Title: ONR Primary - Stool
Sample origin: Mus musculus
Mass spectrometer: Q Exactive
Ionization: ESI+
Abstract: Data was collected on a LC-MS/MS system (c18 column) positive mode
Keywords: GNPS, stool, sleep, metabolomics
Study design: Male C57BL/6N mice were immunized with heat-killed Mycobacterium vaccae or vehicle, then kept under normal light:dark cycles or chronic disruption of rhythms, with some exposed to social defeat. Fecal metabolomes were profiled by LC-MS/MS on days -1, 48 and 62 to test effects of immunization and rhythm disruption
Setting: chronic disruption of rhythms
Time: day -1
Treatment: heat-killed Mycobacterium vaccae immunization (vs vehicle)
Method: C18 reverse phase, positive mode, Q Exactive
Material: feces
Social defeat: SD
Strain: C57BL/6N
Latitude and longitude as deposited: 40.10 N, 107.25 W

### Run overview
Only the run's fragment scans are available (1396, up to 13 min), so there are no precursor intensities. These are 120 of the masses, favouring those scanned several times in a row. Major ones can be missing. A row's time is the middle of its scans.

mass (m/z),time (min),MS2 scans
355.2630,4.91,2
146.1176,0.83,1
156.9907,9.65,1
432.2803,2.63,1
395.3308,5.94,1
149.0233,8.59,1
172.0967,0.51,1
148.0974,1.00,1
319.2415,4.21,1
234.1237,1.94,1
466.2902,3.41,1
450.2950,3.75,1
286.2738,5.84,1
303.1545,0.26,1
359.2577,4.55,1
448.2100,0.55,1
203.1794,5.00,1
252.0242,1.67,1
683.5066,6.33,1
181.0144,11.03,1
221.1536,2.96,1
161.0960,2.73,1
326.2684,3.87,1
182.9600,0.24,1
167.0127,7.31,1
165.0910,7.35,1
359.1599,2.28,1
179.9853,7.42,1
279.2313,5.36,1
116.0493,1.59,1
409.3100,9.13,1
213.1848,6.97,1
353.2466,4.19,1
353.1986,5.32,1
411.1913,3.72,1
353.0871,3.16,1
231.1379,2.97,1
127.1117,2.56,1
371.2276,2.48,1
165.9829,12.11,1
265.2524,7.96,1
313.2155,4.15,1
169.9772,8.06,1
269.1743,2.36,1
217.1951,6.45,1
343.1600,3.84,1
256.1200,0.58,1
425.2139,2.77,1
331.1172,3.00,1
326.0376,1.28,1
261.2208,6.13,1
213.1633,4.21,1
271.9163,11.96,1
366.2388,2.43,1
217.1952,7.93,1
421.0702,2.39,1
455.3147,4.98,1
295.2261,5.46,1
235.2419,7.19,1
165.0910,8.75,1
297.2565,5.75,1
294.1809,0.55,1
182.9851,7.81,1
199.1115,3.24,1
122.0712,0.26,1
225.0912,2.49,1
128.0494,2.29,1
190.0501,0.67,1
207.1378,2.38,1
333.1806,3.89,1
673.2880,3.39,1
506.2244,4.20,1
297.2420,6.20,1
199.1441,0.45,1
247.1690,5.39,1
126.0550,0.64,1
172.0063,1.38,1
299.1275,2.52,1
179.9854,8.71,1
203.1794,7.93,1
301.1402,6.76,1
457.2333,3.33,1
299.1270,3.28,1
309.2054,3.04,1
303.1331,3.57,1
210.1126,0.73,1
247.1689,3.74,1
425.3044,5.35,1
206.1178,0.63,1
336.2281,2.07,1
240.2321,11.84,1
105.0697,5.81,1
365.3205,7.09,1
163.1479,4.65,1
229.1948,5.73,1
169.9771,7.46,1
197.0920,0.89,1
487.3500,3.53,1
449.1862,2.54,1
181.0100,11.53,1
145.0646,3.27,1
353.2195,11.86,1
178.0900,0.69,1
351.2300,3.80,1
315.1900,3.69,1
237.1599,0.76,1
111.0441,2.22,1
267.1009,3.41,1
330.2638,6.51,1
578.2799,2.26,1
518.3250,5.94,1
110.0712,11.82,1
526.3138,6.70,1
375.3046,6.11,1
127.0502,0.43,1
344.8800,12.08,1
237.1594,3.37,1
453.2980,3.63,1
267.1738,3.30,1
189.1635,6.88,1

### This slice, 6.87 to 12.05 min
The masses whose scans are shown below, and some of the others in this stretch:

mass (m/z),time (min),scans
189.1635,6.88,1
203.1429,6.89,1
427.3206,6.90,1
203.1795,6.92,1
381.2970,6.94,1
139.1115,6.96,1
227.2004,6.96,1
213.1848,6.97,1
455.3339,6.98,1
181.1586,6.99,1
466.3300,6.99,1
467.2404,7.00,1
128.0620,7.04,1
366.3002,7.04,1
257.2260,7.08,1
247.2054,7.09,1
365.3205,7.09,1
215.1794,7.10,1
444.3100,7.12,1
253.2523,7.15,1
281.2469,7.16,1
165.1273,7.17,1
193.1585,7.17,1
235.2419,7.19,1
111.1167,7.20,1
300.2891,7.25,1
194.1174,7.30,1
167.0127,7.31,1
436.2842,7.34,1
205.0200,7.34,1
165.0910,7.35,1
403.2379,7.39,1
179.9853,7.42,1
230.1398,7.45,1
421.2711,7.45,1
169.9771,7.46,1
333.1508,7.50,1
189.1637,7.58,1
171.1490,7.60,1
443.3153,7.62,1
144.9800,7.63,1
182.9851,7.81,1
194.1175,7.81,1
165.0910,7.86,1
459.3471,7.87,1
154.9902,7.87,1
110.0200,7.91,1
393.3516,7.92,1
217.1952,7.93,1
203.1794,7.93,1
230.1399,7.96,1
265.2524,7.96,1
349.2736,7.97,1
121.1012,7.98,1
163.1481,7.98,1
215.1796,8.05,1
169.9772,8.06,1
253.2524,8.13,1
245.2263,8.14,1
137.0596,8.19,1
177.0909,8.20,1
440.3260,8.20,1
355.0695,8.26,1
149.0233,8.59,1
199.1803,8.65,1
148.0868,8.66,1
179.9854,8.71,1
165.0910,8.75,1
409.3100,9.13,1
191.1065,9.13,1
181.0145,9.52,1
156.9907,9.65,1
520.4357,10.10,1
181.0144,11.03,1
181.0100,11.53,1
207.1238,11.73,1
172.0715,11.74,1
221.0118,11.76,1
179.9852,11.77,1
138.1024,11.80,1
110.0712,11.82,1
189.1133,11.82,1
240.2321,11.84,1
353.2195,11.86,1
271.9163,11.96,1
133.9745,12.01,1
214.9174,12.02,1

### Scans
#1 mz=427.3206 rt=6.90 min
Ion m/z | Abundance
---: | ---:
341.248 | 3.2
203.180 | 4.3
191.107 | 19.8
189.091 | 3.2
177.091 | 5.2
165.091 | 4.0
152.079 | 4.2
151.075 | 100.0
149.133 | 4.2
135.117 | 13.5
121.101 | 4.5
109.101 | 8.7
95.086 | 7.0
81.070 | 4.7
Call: Level 3: related to the [M+H]+ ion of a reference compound, CC(C)=CCCC(C)=CCCC(C)=CCC=C(C)CCc1cc(O)cc(O)c1O, with +C2H4 (+28.0313 Da). That gives C28H42O3 ([M+H]+). The link is tentative.
Peaks:
  81.070 C6H9+
  95.086 C7H11+
  109.101 C8H13+
  121.101 C9H13+
  135.117 C10H15+
  149.133 C11H17+
  151.075 C9H11O2+
  165.091 C10H13O2+
  177.091 C11H13O2+
  189.091 C12H13O2+
  191.107 C12H15O2+
  203.180 C15H23+

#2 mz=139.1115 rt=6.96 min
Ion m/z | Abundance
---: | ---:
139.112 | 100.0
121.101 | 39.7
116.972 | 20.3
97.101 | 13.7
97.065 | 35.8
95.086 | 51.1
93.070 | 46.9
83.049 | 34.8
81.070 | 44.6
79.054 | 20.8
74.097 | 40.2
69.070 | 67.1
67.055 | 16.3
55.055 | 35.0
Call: Ion formula C9H15O+; adduct and structure open. (p = 1.00).
Peaks:
  55.055 C4H7+
  67.055 C5H7+
  69.070 C5H9+
  79.054 C6H7+
  81.070 C6H9+
  83.049 C5H7O+
  93.070 C7H9+
  95.086 C7H11+
  97.065 C6H9O+
  97.101 C7H13+
  121.101 C9H13+
  139.112 C9H15O+ (precursor)

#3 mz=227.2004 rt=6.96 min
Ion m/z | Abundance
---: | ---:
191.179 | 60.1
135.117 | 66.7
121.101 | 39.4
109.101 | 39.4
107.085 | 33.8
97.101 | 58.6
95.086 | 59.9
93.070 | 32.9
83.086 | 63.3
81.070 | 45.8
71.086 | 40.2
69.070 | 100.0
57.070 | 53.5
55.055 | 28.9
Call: Ion formula C14H27O2+; adduct and structure open. (p = 1.00).
Peaks:
  55.055 C4H7+
  57.070 C4H9+
  69.070 C5H9+
  71.086 C5H11+
  81.070 C6H9+
  83.086 C6H11+
  93.070 C7H9+
  95.086 C7H11+
  97.101 C7H13+
  107.085 C8H11+
  109.101 C8H13+
  121.101 C9H13+
  191.179 C14H23+

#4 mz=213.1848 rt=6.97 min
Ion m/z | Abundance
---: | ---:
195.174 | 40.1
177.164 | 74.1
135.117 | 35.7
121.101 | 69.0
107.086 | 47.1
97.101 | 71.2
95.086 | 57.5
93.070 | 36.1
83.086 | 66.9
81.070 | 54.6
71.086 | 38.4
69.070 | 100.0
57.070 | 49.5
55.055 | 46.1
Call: Ion formula C13H25O2+; adduct and structure open. (p = 1.00).
Peaks:
  55.055 C4H7+
  57.070 C4H9+
  69.070 C5H9+
  71.086 C5H11+
  81.070 C6H9+
  83.086 C6H11+
  93.070 C7H9+
  95.086 C7H11+
  97.101 C7H13+
  107.086 C8H11+
  135.117 C10H15+
  177.164 C13H21+
  195.174 C13H23O+
Possible structures (probability):
  0.04 13-Hydroxytridecanoic acid, O=C(O)CCCCCCCCCCCCO as [M+H-H2O]+
  0.04 delta-Tridecalactone, CCCCCCCCC1CCCC(=O)O1 as [M+H]+
  0.03 8-hydroxytridecanoic acid, CCCCCC(O)CCCCCCC(=O)O as [M+H-H2O]+
  0.89 something else

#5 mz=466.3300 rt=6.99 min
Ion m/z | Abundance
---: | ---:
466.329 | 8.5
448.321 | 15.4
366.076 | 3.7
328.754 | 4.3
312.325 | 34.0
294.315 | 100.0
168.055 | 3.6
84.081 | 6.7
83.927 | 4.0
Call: C23H49NO6P+; most likely C23H48NO6P as [M+H]+. No structure assigned. (p = 0.96).
Peaks:
  84.081 C5H10N+
  294.315 C20H40N+
  312.325 C20H42NO+
  466.329 C23H49NO6P+ (precursor)

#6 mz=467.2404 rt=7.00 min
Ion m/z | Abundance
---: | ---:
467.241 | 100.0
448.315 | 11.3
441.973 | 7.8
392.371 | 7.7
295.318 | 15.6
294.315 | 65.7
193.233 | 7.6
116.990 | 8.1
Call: Ion formula probably C26H36NaO6+. This ion alone may not settle the call.

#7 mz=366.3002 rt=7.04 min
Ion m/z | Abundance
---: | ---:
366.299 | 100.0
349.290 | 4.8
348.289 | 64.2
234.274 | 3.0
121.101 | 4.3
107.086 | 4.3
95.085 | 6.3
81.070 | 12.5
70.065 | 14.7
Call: Ion formula C22H40NO3+; adduct and structure open. (p = 1.00).
Peaks:
  70.065 C4H8N+
  81.070 C6H9+
  95.085 C7H11+
  107.086 C8H11+
  121.101 C9H13+
  348.289 C22H38NO2+
  366.299 C22H40NO3+ (precursor)

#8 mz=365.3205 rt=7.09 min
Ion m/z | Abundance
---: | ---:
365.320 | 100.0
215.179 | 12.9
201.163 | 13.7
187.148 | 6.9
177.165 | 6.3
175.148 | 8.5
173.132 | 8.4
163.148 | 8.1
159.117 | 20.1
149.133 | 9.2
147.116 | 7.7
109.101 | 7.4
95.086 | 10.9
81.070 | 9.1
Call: Ion formula probably C27H41+. (p = 0.78).
Peaks:
  81.070 C6H9+
  95.086 C7H11+
  109.101 C8H13+
  147.116 C11H15+
  149.133 C11H17+
  159.117 C12H15+
  163.148 C12H19+
  173.132 C13H17+
  175.148 C13H19+
  177.165 C13H21+
  187.148 C14H19+
  201.163 C15H21+
  215.179 C16H23+
  365.320 C27H41+ (precursor)

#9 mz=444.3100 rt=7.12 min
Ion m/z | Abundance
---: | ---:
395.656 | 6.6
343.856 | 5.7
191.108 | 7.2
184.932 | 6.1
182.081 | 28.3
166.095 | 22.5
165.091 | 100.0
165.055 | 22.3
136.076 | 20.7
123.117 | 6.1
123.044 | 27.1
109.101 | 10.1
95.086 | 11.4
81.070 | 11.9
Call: Level 3: C27H41NO4 | [M+H]+ | FA 18:2 amide of tyrosine or isomer. The chain is known only by its carbons and double bonds.
Peaks:
  81.070 C6H9+
  95.086 C7H11+
  109.101 C8H13+
  123.044 C7H7O2+
  123.117 C9H15+
  136.076 C8H10NO+
  165.055 C9H9O3+
  165.091 C10H13O2+
  182.081 C9H12NO3+

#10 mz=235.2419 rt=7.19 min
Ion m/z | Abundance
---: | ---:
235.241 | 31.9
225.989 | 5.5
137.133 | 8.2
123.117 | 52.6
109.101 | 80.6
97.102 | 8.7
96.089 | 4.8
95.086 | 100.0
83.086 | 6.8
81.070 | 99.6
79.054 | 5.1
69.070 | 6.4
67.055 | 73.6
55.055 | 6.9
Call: Ion formula C17H31+; adduct and structure open. (p = 1.00).
Peaks:
  55.055 C4H7+
  67.055 C5H7+
  69.070 C5H9+
  79.054 C6H7+
  81.070 C6H9+
  83.086 C6H11+
  95.086 C7H11+
  97.102 C7H13+
  109.101 C8H13+
  123.117 C9H15+
  137.133 C10H17+
  235.241 C17H31+ (precursor)
Possible structures (probability):
  0.08 heptadeca-8,10-dien-7-ol, CCCCCCC=CC=CC(O)CCCCCC as [M+H-H2O]+
  0.08 heptadeca-9,11-dien-8-ol, CCCCCC=CC=CC(O)CCCCCCC as [M+H-H2O]+
  0.08 heptadeca-7,9-dien-6-ol, CCCCCCCC=CC=CC(O)CCCCC as [M+H-H2O]+
  0.08 3Z,6Z,9Z-Heptadecatriene, CCC=CCC=CCC=CCCCCCCC as [M+H]+
  0.68 something else

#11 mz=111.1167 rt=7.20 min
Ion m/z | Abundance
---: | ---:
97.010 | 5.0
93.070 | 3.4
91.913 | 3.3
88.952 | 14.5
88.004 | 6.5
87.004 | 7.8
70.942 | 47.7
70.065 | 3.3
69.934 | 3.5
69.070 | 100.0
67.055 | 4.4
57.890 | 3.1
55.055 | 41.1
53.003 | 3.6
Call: Ion formula C8H15+; adduct and structure open. (p = 1.00).
Peaks:
  55.055 C4H7+
  67.055 C5H7+
  69.070 C5H9+

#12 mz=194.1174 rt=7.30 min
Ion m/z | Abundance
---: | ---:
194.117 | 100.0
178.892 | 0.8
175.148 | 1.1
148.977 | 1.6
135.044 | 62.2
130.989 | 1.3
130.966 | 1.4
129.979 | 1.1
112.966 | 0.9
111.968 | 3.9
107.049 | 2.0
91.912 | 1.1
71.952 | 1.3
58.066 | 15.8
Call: [M]+ of C11H16NO2; best candidate, uncertain: (4-carboxyphenyl)methyl-trimethylazanium, C[N+](C)(C)Cc1ccc(C(=O)O)cc1. (p = 0.58).
Peaks:
  58.066 C3H8N+
  135.044 C8H7O2+
  194.117 C11H16NO2+ (precursor)
Possible structures for C11H16NO2 [M]+ (probability):
  0.58 (4-carboxyphenyl)methyl-trimethylazanium, C[N+](C)(C)Cc1ccc(C(=O)O)cc1
  0.06 (3-carboxyphenyl)methyl-trimethylazanium, C[N+](C)(C)Cc1cccc(C(=O)O)c1
  0.36 something else

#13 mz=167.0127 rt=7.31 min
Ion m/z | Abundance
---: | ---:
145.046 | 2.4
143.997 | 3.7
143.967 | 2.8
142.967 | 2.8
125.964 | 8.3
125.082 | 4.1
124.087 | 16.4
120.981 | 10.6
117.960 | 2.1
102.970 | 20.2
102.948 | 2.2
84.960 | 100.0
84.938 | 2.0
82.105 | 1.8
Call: Reads as calcium adduct ion (CaC5H7N2O2+). (p = 0.86)

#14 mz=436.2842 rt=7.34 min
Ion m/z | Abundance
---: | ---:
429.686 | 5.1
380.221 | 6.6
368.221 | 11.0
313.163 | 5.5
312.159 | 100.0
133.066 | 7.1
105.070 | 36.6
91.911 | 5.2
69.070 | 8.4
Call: C28H38NO3+; most likely C28H37NO3 as [M+H]+. No structure assigned. (p = 0.96).
Peaks:
  69.070 C5H9+
  105.070 C8H9+
  133.066 C9H9O+
  312.159 C19H22NO3+
  368.221 C23H30NO3+
  380.221 C24H30NO3+

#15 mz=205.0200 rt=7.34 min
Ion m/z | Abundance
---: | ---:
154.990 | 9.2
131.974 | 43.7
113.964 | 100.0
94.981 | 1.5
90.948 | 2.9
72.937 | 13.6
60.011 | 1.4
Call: Reads as inorganic or metal-containing ion. (p = 0.80)

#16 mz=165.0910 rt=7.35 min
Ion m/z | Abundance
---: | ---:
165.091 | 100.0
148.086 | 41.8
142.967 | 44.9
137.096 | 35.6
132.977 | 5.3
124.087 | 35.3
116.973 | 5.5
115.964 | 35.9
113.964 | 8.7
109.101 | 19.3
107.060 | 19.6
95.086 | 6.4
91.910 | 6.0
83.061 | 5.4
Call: Ion formula C10H13O2+; adduct and structure open.

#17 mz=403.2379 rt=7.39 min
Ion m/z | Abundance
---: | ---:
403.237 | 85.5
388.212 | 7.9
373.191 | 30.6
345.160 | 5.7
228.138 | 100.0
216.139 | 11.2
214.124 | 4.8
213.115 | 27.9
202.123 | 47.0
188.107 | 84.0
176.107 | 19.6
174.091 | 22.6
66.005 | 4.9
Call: Ion formula probably C26H31N2O2+. (p = 0.88).
Peaks:
  174.091 C11H12NO+
  176.107 C11H14NO+
  188.107 C12H14NO+
  202.123 C13H16NO+
  213.115 C14H15NO+•
  216.139 C14H18NO+
  228.138 C15H18NO+
  345.160 C22H21N2O2+
  373.191 C24H25N2O2+
  403.237 C26H31N2O2+ (precursor)

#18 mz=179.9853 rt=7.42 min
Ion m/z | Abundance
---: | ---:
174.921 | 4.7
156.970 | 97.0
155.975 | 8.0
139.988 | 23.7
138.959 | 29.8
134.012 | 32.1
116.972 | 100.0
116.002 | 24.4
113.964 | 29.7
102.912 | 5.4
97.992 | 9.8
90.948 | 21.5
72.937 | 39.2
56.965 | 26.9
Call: Reads as iron adduct ion (FeC5H6N3O+). (p = 0.94)

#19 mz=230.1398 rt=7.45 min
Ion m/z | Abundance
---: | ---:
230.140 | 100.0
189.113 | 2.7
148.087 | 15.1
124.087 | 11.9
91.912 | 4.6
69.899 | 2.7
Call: Ion formula probably C12H16N5+. (p = 0.79).
Peaks:
  124.087 C6H10N3+
  148.087 C8H10N3+
  189.113 C10H13N4+
  230.140 C12H16N5+ (precursor)

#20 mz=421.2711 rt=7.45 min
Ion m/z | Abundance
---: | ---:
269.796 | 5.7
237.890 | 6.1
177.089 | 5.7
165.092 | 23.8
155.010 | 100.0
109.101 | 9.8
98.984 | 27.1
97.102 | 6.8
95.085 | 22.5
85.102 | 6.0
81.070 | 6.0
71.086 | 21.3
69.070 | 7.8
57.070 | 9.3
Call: Ion formula probably C21H42O6P+. (p = 0.74).
Peaks:
  57.070 C4H9+
  69.070 C5H9+
  71.086 C5H11+
  81.070 C6H9+
  85.102 C6H13+
  95.085 C7H11+
  98.984 H4O4P+
  109.101 C8H13+
  155.010 C3H8O5P+
  165.092 C10H13O2+
Possible structures for C21H41O6P [M+H]+ (probability):
  0.23 CPA(18:0/0:0), CCCCCCCCCCCCCCCCCC(=O)OCC1COP(=O)(O)O1
  0.77 something else

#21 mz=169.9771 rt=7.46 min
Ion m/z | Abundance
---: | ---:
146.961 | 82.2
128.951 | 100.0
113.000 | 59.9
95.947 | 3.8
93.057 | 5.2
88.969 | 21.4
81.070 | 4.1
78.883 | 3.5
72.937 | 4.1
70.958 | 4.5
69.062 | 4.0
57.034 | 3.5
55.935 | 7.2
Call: Reads as inorganic or metal-containing ion. (p = 0.80)

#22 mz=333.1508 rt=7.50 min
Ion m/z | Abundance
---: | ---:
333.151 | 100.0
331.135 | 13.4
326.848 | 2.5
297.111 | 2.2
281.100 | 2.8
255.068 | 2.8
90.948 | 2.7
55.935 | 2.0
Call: Formula candidates: C19H25O3S+ 0.15. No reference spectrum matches.

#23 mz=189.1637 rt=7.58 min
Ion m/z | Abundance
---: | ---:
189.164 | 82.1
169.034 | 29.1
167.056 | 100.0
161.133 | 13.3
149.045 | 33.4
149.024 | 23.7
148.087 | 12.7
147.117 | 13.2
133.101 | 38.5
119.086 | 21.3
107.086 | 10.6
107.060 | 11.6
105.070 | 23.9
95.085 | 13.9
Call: Reads as siloxane background ion. (p = 0.95)

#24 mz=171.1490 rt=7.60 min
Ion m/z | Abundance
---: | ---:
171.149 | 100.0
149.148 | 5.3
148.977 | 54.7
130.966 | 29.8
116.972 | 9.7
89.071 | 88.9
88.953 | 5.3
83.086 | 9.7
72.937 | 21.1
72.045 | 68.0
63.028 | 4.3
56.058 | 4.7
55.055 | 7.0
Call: [M+H]+ of C9H18N2O; best candidate, uncertain: 3-Cyclohexyl-1,1-dimethylurea, CN(C)C(=O)NC1CCCCC1. (p = 0.58).
Peaks:
  55.055 C4H7+
  72.045 C3H6NO+
  83.086 C6H11+
  89.071 C3H9N2O+
  171.149 C9H19N2O+ (precursor)
Possible structures for C9H18N2O [M+H]+ (probability):
  0.58 3-Cyclohexyl-1,1-dimethylurea, CN(C)C(=O)NC1CCCCC1
  0.42 something else

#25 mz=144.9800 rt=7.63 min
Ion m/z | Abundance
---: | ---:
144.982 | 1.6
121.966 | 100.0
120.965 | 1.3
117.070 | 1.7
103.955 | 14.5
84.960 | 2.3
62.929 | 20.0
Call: Reads as inorganic or metal-containing ion. A better scan would help confirm this. (p = 0.78)

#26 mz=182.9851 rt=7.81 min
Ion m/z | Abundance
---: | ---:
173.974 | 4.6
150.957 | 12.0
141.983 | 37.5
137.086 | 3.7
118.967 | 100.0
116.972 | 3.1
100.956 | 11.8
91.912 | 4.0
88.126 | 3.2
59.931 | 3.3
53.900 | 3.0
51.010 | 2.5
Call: Reads as inorganic or metal-containing ion. (p = 0.80)

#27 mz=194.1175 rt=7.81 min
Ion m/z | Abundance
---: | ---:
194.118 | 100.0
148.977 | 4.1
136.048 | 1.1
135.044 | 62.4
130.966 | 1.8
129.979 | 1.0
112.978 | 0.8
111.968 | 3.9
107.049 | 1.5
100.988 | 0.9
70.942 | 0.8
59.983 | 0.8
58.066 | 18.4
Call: [M]+ of C11H16NO2; best candidate, uncertain: (4-carboxyphenyl)methyl-trimethylazanium, C[N+](C)(C)Cc1ccc(C(=O)O)cc1. (p = 0.58).
Peaks:
  58.066 C3H8N+
  135.044 C8H7O2+
  194.118 C11H16NO2+ (precursor)
Possible structures for C11H16NO2 [M]+ (probability):
  0.58 (4-carboxyphenyl)methyl-trimethylazanium, C[N+](C)(C)Cc1ccc(C(=O)O)cc1
  0.06 (3-carboxyphenyl)methyl-trimethylazanium, C[N+](C)(C)Cc1cccc(C(=O)O)c1
  0.36 something else

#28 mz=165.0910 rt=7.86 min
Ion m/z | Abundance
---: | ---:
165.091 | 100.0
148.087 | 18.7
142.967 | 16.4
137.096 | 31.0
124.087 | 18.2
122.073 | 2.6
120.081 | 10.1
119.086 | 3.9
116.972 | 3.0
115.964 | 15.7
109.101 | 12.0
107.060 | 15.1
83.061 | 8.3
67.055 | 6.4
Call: Losses from the precursor: CO to 137.096, CH2O2 to 119.086. By mass alone: 148.087 C8H10N3+, 137.096 C9H13O+, 124.087 C6H10N3+, 120.081 C8H10N+, 119.086 C9H11+, 109.101 C8H13+, 107.060 C6H7N2+, 67.055 C5H7+. Often a marker: 120.081 (phenylalanine immonium); isomers are possible. No formula scored well. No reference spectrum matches.

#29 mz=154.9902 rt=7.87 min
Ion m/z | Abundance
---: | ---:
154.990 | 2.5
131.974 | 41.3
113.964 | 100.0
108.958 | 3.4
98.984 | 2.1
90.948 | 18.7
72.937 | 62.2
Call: Reads as inorganic or metal-containing ion. (p = 0.80)

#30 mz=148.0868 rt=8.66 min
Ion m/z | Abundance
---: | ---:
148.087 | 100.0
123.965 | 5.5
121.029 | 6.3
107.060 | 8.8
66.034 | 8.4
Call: Ion formula C8H10N3+; adduct and structure open. (p = 0.98).
Peaks:
  66.034 C4H4N+
  107.060 C6H7N2+
  148.087 C8H10N3+ (precursor)

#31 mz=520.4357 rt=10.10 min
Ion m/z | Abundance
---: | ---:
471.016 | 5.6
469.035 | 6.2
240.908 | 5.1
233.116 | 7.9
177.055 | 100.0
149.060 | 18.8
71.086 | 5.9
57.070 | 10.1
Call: C32H58NO4+; most likely C32H54O4 as [M+NH4]+. No structure assigned. (p = 0.99).
Peaks:
  57.070 C4H9+
  71.086 C5H11+
  149.060 C9H9O2+
  177.055 C10H9O3+
  233.116 C14H17O3+

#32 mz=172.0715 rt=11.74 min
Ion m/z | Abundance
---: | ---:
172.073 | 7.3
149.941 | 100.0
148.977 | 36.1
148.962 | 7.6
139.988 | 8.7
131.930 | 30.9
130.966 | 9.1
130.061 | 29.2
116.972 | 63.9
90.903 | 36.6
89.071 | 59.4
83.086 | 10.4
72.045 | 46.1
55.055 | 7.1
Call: Ion formula probably C6H10N3O3+. Some main peaks are unassigned, so the spectrum may be mixed.

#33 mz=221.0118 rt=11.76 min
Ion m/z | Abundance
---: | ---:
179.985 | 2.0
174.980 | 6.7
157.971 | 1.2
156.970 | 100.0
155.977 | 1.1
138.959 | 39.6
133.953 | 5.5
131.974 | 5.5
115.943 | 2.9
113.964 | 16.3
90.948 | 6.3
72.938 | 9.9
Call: Reads as inorganic or metal-containing ion. (p = 0.80)

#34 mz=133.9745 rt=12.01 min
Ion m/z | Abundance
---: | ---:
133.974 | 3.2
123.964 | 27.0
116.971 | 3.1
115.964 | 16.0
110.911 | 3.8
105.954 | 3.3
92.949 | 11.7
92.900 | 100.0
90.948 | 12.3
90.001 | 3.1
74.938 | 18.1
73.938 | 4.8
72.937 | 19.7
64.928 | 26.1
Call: Reads as inorganic or metal-containing ion. (p = 0.80)

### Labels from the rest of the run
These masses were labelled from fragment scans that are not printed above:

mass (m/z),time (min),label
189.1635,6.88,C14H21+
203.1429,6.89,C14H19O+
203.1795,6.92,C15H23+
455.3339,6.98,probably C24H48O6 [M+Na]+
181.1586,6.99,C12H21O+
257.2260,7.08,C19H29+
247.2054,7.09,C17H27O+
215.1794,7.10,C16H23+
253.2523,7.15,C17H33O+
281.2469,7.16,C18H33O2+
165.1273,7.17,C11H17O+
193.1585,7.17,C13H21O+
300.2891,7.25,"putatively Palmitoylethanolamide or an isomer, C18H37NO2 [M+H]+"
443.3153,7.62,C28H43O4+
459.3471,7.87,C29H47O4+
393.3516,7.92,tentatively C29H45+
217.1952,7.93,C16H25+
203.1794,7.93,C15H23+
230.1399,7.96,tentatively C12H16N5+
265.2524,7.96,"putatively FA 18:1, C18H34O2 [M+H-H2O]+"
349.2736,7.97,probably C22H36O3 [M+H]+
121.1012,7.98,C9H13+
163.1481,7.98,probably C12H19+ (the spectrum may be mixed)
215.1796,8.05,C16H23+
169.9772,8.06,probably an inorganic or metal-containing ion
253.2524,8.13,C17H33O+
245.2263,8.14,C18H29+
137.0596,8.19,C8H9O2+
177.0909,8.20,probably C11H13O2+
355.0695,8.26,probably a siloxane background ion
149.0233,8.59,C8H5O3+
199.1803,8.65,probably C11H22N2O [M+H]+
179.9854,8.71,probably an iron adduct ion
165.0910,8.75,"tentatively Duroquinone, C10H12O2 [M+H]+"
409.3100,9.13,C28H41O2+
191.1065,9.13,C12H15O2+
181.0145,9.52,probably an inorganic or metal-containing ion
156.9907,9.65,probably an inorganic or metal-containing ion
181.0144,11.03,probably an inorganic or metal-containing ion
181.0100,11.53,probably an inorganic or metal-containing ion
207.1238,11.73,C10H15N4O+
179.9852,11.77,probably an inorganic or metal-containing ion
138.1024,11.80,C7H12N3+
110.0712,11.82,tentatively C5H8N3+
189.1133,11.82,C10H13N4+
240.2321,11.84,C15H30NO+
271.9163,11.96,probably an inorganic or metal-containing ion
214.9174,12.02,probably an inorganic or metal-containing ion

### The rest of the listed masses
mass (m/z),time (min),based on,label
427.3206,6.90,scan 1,probably C28H42O3 [M+H]+
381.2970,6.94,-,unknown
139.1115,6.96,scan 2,C9H15O+
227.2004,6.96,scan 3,C14H27O2+
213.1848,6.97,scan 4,C13H25O2+
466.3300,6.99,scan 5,probably C23H48NO6P [M+H]+
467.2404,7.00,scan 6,tentatively C26H36NaO6+
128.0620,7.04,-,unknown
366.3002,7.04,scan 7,C22H40NO3+
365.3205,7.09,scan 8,tentatively C27H41+
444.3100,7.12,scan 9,"tentatively FA 18:2 amide of tyrosine or an isomer, C27H41NO4 [M+H]+"
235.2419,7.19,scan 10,C17H31+
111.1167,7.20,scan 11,C8H15+
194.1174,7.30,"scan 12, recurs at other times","tentatively (4-carboxyphenyl)methyl-trimethylazanium, C11H16NO2 [M]+, usually a lab contaminant (perhaps background, or a peak's tail)"
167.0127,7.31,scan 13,probably a calcium adduct ion
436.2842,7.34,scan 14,probably C28H37NO3 [M+H]+
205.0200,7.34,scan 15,probably an inorganic or metal-containing ion
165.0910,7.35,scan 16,probably C10H13O2+
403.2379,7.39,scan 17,tentatively C26H31N2O2+
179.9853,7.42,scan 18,probably an iron adduct ion
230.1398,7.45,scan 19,tentatively C12H16N5+
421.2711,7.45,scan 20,tentatively C21H42O6P+
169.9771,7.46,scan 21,probably an inorganic or metal-containing ion
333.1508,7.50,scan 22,unknown
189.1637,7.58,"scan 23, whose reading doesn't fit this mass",unknown
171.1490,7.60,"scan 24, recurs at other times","tentatively 3-Cyclohexyl-1,1-dimethylurea, C9H18N2O [M+H]+ (perhaps background, or a peak's tail)"
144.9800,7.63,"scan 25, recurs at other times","probably an inorganic or metal-containing ion (perhaps background, or a peak's tail)"
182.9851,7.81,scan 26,probably an inorganic or metal-containing ion
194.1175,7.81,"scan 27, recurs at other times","tentatively (4-carboxyphenyl)methyl-trimethylazanium, C11H16NO2 [M]+, usually a lab contaminant (perhaps background, or a peak's tail)"
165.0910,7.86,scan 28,unknown
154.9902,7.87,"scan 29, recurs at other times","probably an inorganic or metal-containing ion (perhaps background, or a peak's tail)"
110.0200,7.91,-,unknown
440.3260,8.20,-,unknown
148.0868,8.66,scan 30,C8H10N3+
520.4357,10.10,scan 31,probably C32H54O4 [M+NH4]+
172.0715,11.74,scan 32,tentatively C6H10N3O3+ (the spectrum may be mixed)
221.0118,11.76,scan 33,probably an inorganic or metal-containing ion
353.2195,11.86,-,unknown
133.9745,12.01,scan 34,probably an inorganic or metal-containing ion